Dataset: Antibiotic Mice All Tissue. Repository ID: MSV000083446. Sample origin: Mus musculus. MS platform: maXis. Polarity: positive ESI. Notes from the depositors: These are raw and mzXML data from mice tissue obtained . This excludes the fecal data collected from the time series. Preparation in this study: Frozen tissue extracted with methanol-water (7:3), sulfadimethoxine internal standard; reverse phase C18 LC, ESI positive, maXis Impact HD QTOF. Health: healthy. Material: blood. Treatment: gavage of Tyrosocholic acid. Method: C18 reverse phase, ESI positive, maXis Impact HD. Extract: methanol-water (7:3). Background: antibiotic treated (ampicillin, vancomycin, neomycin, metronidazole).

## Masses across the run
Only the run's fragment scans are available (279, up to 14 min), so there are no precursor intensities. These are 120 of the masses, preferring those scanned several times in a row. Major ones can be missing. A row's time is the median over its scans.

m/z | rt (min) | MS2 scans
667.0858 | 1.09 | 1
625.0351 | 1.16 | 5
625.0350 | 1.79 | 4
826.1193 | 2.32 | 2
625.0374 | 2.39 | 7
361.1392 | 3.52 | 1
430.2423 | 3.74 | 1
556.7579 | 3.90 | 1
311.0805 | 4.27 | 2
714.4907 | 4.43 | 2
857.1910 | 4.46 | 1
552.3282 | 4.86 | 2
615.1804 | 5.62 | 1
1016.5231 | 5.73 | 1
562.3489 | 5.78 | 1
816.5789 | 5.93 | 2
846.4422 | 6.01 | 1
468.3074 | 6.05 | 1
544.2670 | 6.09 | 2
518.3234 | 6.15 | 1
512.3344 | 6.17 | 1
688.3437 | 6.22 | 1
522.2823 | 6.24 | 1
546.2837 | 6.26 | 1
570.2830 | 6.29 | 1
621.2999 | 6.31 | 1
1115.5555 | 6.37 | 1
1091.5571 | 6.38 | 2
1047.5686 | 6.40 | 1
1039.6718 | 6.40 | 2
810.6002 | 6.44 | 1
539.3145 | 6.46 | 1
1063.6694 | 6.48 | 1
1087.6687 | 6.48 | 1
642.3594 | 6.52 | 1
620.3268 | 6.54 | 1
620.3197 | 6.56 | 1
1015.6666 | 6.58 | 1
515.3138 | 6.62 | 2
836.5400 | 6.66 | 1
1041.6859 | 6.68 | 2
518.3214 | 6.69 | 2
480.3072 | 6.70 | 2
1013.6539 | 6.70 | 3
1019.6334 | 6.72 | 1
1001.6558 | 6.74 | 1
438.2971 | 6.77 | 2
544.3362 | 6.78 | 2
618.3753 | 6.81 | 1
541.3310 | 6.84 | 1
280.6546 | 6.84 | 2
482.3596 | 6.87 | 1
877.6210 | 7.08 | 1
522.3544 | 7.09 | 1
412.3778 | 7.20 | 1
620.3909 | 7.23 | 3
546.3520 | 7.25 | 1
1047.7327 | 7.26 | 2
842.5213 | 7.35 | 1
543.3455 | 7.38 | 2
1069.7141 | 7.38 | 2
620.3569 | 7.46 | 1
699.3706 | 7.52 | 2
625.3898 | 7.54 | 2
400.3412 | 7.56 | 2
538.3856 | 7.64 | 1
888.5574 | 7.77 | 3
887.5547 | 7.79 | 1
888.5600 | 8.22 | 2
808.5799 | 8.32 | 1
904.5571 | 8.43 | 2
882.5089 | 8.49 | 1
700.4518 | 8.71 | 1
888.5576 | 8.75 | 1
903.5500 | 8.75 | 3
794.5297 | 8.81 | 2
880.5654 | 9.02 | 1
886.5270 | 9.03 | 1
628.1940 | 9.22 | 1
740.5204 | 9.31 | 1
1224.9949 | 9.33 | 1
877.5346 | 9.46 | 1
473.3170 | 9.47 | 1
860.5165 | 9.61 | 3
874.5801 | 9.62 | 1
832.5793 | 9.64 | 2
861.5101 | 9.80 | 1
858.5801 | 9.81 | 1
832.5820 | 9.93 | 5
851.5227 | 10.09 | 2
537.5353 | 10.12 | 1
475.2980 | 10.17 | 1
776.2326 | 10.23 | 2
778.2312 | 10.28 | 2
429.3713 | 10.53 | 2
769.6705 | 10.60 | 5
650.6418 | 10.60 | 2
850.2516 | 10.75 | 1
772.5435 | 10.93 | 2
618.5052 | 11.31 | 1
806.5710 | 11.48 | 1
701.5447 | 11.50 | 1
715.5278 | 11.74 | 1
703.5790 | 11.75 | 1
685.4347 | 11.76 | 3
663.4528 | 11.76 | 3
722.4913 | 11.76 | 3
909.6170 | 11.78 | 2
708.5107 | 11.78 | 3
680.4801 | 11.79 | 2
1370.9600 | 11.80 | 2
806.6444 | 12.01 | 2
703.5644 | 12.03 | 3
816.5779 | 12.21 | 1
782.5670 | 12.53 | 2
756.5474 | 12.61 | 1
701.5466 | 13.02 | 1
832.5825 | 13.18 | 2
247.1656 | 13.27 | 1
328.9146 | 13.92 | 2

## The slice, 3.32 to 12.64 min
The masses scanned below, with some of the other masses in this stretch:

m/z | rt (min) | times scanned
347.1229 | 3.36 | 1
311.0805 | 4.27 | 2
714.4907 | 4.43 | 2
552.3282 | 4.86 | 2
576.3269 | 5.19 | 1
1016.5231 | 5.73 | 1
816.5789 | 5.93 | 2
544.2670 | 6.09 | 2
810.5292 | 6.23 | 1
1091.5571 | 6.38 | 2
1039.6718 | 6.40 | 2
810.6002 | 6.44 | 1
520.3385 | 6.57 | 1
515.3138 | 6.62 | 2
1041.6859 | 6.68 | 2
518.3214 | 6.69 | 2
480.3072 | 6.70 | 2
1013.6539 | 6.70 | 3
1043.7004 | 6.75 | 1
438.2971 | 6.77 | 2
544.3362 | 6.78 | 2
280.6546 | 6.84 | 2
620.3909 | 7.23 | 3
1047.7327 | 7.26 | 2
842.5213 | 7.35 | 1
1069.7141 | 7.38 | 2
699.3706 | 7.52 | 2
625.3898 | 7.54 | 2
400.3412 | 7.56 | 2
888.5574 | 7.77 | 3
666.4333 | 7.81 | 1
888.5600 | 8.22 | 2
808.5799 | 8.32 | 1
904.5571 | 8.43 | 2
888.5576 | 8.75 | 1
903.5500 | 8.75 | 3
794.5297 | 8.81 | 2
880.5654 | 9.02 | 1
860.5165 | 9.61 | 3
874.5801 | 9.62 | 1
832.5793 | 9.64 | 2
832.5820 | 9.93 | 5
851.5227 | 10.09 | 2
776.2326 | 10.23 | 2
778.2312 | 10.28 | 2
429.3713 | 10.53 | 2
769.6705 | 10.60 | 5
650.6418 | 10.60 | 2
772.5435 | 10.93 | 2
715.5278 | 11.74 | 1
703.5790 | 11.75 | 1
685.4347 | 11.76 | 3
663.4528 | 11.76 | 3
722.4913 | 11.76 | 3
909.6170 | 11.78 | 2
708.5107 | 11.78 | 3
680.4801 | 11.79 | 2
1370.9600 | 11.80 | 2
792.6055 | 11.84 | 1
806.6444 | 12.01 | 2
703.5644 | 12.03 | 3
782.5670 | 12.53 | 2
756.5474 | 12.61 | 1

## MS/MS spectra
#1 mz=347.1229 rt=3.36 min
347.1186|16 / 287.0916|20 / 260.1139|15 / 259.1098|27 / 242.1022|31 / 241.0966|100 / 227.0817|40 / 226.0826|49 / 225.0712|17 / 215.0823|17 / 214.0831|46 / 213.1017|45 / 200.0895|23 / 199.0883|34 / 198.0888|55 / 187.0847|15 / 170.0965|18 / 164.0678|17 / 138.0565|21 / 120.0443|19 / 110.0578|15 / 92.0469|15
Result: Mass differences fit C5H8O4 to 215.0823. Peaks explained: 287.0916 C16H15O5+, 241.0966 C14H13N2O2+, 227.0817 C13H11N2O2+, 213.1017 C13H13N2O+. Ion formula probably C17H19N2O6+. Estimated probability 0.56.

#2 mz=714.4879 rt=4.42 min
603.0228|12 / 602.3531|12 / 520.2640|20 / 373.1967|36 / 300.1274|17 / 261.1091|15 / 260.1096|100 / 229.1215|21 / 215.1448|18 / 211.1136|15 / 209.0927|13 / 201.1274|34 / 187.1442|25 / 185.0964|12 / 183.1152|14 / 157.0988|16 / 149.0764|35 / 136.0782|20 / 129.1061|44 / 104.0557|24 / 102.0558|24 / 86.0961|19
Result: By mass alone: 102.0558 C4H8NO2+, 86.0961 C5H12N+. No confident formula. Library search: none.

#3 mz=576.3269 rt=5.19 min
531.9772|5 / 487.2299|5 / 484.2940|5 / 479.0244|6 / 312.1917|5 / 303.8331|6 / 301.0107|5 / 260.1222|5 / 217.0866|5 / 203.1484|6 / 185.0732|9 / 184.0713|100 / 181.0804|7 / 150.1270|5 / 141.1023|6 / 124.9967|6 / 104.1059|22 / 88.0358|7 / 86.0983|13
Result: Likely formula C28H50NO9P ([M+H]+, ion C28H51NO9P+). Estimated probability 0.77.

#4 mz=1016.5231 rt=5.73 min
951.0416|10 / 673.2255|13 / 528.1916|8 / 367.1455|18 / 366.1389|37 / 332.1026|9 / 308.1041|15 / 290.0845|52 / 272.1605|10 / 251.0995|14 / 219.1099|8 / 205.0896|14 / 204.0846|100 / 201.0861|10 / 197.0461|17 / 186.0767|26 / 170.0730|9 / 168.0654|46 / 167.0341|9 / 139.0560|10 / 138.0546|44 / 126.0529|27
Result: No confident formula. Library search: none.

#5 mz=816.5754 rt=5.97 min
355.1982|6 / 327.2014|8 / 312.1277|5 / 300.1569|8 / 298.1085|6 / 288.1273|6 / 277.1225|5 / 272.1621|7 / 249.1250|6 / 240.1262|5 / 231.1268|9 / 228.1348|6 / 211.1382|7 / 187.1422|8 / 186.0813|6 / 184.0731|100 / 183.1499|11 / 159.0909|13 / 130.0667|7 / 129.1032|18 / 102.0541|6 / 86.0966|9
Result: Peaks explained: 298.1085 C17H16NO4+, 277.1225 C19H17O2+, 228.1348 C8H23NO4P+, 102.0541 C4H8NO2+, 86.0966 C5H12N+. Probably PC 36:3;O2, C44H82NO10P, as [M+H]+. Estimated probability 0.76.

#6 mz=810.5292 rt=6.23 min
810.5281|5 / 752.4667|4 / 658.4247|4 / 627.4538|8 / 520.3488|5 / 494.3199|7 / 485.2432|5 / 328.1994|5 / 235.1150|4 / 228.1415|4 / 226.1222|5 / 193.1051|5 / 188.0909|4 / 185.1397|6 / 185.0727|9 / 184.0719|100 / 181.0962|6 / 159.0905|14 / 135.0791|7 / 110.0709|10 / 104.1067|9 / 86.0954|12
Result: Fragment formulas: 104.1067 C5H14NO+, 86.0954 C5H12N+. Likely formula C44H76NO10P ([M+H]+, ion C44H77NO10P+). Estimated probability 0.79.
Ranked candidates for C44H77NO10P [M+H]+:
- 0.16 CCCCCCC=CCCCCCCCC(=O)OCC(COP(=O)(O)OCC[N+](C)(C)C)OC(=O)CCCC=CCC1C=CC(=O)C1C=CC(O)CCCCC
- 0.12 CCCCCCCCCCCCCCCC(=O)OCC(COP(=O)(O)OCC[N+](C)(C)C)OC(=O)CCCC=CCC1C=CC(=O)C1=CC1OC1CCCCC
- 0.07 CCCCC=CCCC1C=CC(=O)C1=CC1OC1CCCC(=O)OC(COC(=O)CCCCCCCCCCCCCCC)COP(=O)(O)OCC[N+](C)(C)C
- 0.05 CCCCCCC=CCCCCCCCC(=O)OC(COC(=O)CCCC=CCC1C=CC(=O)C1C=CC(O)CCCCC)COP(=O)(O)OCC[N+](C)(C)C
- 0.04 CCCCCC(=O)C=CC=CCCCCCCCC(=O)OCC(COP(=O)(O)OCC[N+](C)(C)C)OC(=O)CCCCCCCCc1oc(CCC)c(C)c1C
- 0.56 not listed

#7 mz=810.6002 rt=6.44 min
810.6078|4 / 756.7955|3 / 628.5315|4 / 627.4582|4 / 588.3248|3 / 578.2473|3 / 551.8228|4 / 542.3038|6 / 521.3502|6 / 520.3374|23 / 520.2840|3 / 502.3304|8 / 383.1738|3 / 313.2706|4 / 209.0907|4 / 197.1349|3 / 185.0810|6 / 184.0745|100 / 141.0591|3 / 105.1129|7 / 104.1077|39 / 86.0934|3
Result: Fragments: 628.5315 C40H70NO4+, 520.3374 C26H51NO7P+, 502.3304 C26H49NO6P+, 313.2706 C19H37O3+, 185.0810 C9H13O4+, 104.1077 C5H14NO+. Level 3: PC 38:4 | C46H84NO8P | [M+H]+. Sum composition; the individual chains are not resolved.

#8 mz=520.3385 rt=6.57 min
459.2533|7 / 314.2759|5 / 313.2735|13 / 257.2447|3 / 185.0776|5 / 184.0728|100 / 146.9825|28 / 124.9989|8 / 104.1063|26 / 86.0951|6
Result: Peaks explained: 313.2735 C19H37O3+, 104.1063 C5H14NO+. Ion formula C26H51NO7P+; adduct and structure open. Estimated probability 1.00. Class: Glycerophospholipids.

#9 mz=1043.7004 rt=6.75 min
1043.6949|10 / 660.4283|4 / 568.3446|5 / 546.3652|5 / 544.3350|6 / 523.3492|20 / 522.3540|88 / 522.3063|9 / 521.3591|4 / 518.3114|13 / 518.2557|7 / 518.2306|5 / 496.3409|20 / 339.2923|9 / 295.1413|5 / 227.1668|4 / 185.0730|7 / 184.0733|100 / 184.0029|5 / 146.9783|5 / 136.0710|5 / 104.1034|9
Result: Ion formula C52H105N2O14P2+; adduct and structure open. Estimated probability 0.90. Class: Glycerophospholipids.

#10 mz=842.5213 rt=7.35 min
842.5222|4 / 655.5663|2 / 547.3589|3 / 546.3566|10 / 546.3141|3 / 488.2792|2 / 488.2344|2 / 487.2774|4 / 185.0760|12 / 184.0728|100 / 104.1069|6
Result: Ion formula probably C44H77NO12P+. Estimated probability 0.58.
Ranked candidates for C44H76NO12P [M+H]+:
- 0.13 CCCCCC(O)C=CC1C(O)CC(O)C1CC=CCC(=O)OCC(COP(=O)([O-])OCC[N+](C)(C)C)OC(=O)CCCCCCCCc1oc(CCC)c(C)c1C
- 0.11 CCCCCC(O)C=CC1C(O)CC(O)C1CC=CCC(=O)OC(COC(=O)CCCCCCCCc1oc(CCC)c(C)c1C)COP(=O)([O-])OCC[N+](C)(C)C
- 0.76 not listed

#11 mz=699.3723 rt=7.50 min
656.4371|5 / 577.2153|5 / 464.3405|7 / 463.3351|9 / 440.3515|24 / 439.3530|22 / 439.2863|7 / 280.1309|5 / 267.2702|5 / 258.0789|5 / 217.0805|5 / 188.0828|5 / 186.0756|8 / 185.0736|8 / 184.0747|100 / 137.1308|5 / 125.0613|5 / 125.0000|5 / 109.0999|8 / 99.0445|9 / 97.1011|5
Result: By mass alone: 99.0445 C5H7O2+, 97.1011 C7H13+. Formula candidates: C38H50F3N4O5+ 0.41. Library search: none.

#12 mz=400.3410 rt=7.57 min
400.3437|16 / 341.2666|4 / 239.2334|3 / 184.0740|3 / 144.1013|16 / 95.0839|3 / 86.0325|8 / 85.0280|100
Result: Ion formula C23H46NO4+; adduct and structure open. Estimated probability 1.00.

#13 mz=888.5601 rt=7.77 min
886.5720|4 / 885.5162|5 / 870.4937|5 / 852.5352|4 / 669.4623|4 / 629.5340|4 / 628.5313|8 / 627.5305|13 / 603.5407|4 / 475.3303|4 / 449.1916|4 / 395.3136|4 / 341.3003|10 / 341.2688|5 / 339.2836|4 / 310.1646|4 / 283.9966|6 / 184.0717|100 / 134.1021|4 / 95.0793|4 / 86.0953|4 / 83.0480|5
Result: Ion formula probably C46H83NO13P+. Estimated probability 0.54.

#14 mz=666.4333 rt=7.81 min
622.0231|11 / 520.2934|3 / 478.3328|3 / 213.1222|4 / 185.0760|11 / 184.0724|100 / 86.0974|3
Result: A weak lead: PC 25:1;O2, C33H64NO10P, [M+H]+. Estimated probability 0.81.

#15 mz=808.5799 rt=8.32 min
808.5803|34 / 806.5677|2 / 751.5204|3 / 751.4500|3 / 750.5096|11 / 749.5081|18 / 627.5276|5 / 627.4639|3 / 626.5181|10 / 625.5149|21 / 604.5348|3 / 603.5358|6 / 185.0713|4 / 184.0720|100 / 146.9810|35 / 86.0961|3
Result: Fragment formulas: 749.5081 C41H75NaO8P+, 603.5358 C39H71O4+, 146.9810 C2H5NaO4P+. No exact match. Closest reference: PC 36:1 ([M+Na]+ 810.5983), shifted by -2.0157 (-H2). 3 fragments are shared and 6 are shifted. Formula C44H84NO8P, [M+Na]+. The scaffold is a hypothesis.

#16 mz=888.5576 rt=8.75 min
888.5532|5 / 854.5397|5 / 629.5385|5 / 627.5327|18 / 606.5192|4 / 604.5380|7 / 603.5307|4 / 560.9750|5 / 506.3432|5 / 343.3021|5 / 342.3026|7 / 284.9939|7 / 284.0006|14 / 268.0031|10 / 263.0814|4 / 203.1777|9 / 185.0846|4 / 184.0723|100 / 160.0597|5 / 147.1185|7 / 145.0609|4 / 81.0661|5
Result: Ion formula probably C46H83NO13P+. Estimated probability 0.71.

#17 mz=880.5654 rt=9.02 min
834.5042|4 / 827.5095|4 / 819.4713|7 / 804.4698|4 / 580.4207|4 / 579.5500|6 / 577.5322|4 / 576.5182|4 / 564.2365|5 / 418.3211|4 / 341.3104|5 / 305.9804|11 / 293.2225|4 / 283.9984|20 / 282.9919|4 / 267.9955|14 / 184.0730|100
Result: Ion formula probably C48H83NO11P+. Estimated probability 0.52.

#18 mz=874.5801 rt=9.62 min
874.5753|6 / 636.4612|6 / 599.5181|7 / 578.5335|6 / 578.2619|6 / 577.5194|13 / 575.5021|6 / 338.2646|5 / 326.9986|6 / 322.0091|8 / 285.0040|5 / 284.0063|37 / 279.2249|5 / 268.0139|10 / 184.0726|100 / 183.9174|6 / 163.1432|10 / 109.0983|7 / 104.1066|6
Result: Likely formula C46H84NO12P ([M+H]+, ion C46H85NO12P+). Estimated probability 0.73.

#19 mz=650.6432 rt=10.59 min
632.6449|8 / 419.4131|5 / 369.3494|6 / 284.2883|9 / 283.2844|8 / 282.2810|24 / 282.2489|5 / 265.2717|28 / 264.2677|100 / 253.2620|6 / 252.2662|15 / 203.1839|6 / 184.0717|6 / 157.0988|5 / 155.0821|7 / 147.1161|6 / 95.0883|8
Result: [M+H]+ of Cer 18:1;O2/24:0, C42H83NO3 (rule-based lipid annotation).

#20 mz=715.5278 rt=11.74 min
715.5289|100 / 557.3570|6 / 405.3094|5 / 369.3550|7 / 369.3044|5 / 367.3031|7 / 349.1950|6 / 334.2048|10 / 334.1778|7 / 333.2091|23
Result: Formula candidates: C39H75N2O7S+ 0.12. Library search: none.

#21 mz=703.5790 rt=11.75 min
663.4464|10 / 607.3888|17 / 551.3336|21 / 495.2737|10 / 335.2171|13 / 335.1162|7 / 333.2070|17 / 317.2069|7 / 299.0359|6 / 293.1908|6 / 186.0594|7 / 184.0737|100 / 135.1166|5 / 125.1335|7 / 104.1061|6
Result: By mass alone: 135.1166 C10H15+, 104.1061 C5H14NO+. No confident formula. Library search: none.

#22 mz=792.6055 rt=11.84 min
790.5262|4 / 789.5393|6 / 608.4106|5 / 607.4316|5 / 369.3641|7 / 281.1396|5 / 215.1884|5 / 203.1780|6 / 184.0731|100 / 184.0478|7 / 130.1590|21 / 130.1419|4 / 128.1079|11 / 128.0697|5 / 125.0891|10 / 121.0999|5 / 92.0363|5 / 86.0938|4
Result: By mass alone: 130.1590 C8H20N+, 128.1079 C7H14NO+. No confident formula. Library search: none.

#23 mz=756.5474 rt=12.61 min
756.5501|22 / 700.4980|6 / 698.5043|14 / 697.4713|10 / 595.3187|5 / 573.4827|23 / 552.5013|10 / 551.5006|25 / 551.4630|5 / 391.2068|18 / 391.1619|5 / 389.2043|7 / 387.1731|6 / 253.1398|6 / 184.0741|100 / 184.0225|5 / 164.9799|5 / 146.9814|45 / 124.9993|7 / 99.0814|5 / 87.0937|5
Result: Mass differences fit C3H9N to 697.4713. By mass alone: 99.0814 C6H11O+. Formula candidates: C40H80NNaO8P+ 0.13. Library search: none. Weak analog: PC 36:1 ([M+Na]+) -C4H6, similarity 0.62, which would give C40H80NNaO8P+.

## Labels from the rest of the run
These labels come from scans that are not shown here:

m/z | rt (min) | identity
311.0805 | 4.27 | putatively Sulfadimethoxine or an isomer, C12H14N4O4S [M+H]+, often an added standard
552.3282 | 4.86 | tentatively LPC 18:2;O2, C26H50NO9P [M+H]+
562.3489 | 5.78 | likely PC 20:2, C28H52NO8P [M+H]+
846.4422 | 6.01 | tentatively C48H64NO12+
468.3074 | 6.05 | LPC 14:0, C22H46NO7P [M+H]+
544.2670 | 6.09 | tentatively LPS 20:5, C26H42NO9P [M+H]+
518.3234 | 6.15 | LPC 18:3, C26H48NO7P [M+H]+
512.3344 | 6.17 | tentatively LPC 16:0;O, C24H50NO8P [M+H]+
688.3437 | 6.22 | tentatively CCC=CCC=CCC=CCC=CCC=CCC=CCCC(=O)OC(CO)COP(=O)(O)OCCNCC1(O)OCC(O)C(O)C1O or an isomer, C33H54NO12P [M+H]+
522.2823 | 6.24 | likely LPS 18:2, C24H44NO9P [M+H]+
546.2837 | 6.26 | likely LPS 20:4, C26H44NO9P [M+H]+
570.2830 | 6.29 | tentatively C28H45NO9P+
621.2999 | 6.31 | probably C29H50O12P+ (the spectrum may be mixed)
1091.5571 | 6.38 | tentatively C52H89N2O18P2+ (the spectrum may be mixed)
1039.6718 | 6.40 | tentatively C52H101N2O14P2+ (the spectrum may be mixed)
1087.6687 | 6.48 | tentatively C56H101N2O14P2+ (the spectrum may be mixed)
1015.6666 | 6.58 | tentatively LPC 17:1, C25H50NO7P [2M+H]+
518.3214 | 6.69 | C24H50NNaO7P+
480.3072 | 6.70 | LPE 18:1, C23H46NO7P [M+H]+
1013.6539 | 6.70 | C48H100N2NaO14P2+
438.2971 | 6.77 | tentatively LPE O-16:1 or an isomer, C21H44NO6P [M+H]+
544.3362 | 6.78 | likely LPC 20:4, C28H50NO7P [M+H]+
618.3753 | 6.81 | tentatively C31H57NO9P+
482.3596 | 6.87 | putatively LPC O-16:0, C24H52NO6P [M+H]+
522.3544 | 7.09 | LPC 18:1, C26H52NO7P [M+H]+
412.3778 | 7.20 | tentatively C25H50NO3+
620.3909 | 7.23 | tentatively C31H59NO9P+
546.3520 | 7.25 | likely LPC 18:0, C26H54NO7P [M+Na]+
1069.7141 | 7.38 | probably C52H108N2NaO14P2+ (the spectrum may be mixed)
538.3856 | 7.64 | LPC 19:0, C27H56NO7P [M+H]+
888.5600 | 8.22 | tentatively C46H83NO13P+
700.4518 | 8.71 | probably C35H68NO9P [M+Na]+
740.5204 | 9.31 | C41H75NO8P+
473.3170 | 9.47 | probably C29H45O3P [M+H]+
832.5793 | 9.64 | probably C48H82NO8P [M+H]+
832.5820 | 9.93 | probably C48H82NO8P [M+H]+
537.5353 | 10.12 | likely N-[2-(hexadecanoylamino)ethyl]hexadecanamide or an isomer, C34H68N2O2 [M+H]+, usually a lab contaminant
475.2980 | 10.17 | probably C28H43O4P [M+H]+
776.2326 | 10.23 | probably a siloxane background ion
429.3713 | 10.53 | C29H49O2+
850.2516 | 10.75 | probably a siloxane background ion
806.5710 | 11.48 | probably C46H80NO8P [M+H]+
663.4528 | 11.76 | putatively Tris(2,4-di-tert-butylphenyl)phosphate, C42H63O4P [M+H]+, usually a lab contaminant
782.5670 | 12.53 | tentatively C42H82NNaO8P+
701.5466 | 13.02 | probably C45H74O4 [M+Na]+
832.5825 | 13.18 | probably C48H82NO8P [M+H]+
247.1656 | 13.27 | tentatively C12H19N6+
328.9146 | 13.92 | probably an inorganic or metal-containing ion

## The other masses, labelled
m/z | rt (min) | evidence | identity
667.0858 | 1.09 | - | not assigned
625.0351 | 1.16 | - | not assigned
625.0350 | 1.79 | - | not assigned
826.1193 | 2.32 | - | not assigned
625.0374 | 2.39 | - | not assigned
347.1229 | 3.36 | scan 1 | tentatively C17H19N2O6+
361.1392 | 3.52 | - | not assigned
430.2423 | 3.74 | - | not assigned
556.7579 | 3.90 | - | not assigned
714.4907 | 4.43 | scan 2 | not assigned
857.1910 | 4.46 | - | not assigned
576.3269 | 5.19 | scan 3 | probably C28H50NO9P [M+H]+
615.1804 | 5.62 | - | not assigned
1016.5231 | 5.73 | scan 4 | not assigned
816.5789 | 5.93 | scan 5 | likely PC 36:3;O2, C44H82NO10P [M+H]+
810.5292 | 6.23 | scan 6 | probably C44H76NO10P [M+H]+
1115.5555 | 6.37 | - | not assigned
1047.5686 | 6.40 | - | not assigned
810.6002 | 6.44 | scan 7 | PC 38:4, C46H84NO8P [M+H]+
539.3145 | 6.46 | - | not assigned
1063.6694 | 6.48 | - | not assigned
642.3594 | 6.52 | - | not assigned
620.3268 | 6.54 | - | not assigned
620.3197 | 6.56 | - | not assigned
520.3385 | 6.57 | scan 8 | C26H51NO7P+
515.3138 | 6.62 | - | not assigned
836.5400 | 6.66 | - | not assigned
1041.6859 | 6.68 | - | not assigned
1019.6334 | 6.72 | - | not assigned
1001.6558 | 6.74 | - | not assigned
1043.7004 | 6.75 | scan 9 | C52H105N2O14P2+
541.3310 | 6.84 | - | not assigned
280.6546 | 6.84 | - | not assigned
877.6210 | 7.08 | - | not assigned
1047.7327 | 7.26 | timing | probably [2M+H]+ of the molecule that gives 546.3520 (likely LPC 18:0)
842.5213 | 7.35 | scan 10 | tentatively C44H77NO12P+
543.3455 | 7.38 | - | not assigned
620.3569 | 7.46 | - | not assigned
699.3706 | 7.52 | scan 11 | not assigned
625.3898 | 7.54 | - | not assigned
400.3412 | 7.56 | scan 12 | C23H46NO4+
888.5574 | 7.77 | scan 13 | tentatively C46H83NO13P+
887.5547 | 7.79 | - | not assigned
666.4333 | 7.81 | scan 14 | tentatively PC 25:1;O2, C33H64NO10P [M+H]+
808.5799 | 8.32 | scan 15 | probably C44H84NO8P [M+Na]+
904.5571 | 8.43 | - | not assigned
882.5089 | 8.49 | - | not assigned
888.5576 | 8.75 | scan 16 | tentatively C46H83NO13P+
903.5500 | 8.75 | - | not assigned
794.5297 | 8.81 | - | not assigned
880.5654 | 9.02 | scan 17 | tentatively C48H83NO11P+
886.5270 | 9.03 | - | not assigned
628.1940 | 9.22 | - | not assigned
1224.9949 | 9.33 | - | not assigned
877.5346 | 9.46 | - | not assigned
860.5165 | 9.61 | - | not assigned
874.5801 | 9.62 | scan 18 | probably C46H84NO12P [M+H]+
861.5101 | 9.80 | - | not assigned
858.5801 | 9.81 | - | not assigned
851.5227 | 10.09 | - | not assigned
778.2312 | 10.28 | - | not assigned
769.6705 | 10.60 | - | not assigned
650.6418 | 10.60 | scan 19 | Cer 18:1;O2/24:0, C42H83NO3 [M+H]+
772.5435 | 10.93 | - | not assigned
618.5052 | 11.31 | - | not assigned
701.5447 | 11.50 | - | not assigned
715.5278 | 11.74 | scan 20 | not assigned
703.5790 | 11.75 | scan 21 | not assigned
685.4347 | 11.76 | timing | probably [M+Na]+ of the molecule that gives 663.4528 (putatively Tris(2,4-di-tert-butylphenyl)phosphate), usually a lab contaminant
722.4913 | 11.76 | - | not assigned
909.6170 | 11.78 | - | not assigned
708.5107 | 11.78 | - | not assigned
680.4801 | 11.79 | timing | probably [M+NH4]+ of the molecule that gives 663.4528 (putatively Tris(2,4-di-tert-butylphenyl)phosphate), usually a lab contaminant
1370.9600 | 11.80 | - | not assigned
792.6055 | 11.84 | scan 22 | not assigned
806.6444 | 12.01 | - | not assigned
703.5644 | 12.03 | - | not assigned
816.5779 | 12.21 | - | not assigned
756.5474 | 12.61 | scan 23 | not assigned

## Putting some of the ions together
- At 7.25 min, 2 masses probably come from one molecule, likely LPC 18:0 (C26H54NO7P): 546.3520 [M+Na]+ and 1047.7327 [2M+H]+.
- At 11.76 min, 3 masses probably come from one molecule, putatively Tris(2,4-di-tert-butylphenyl)phosphate (C42H63O4P), usually a lab contaminant: 663.4528 [M+H]+, 685.4347 [M+Na]+ and 680.4801 [M+NH4]+.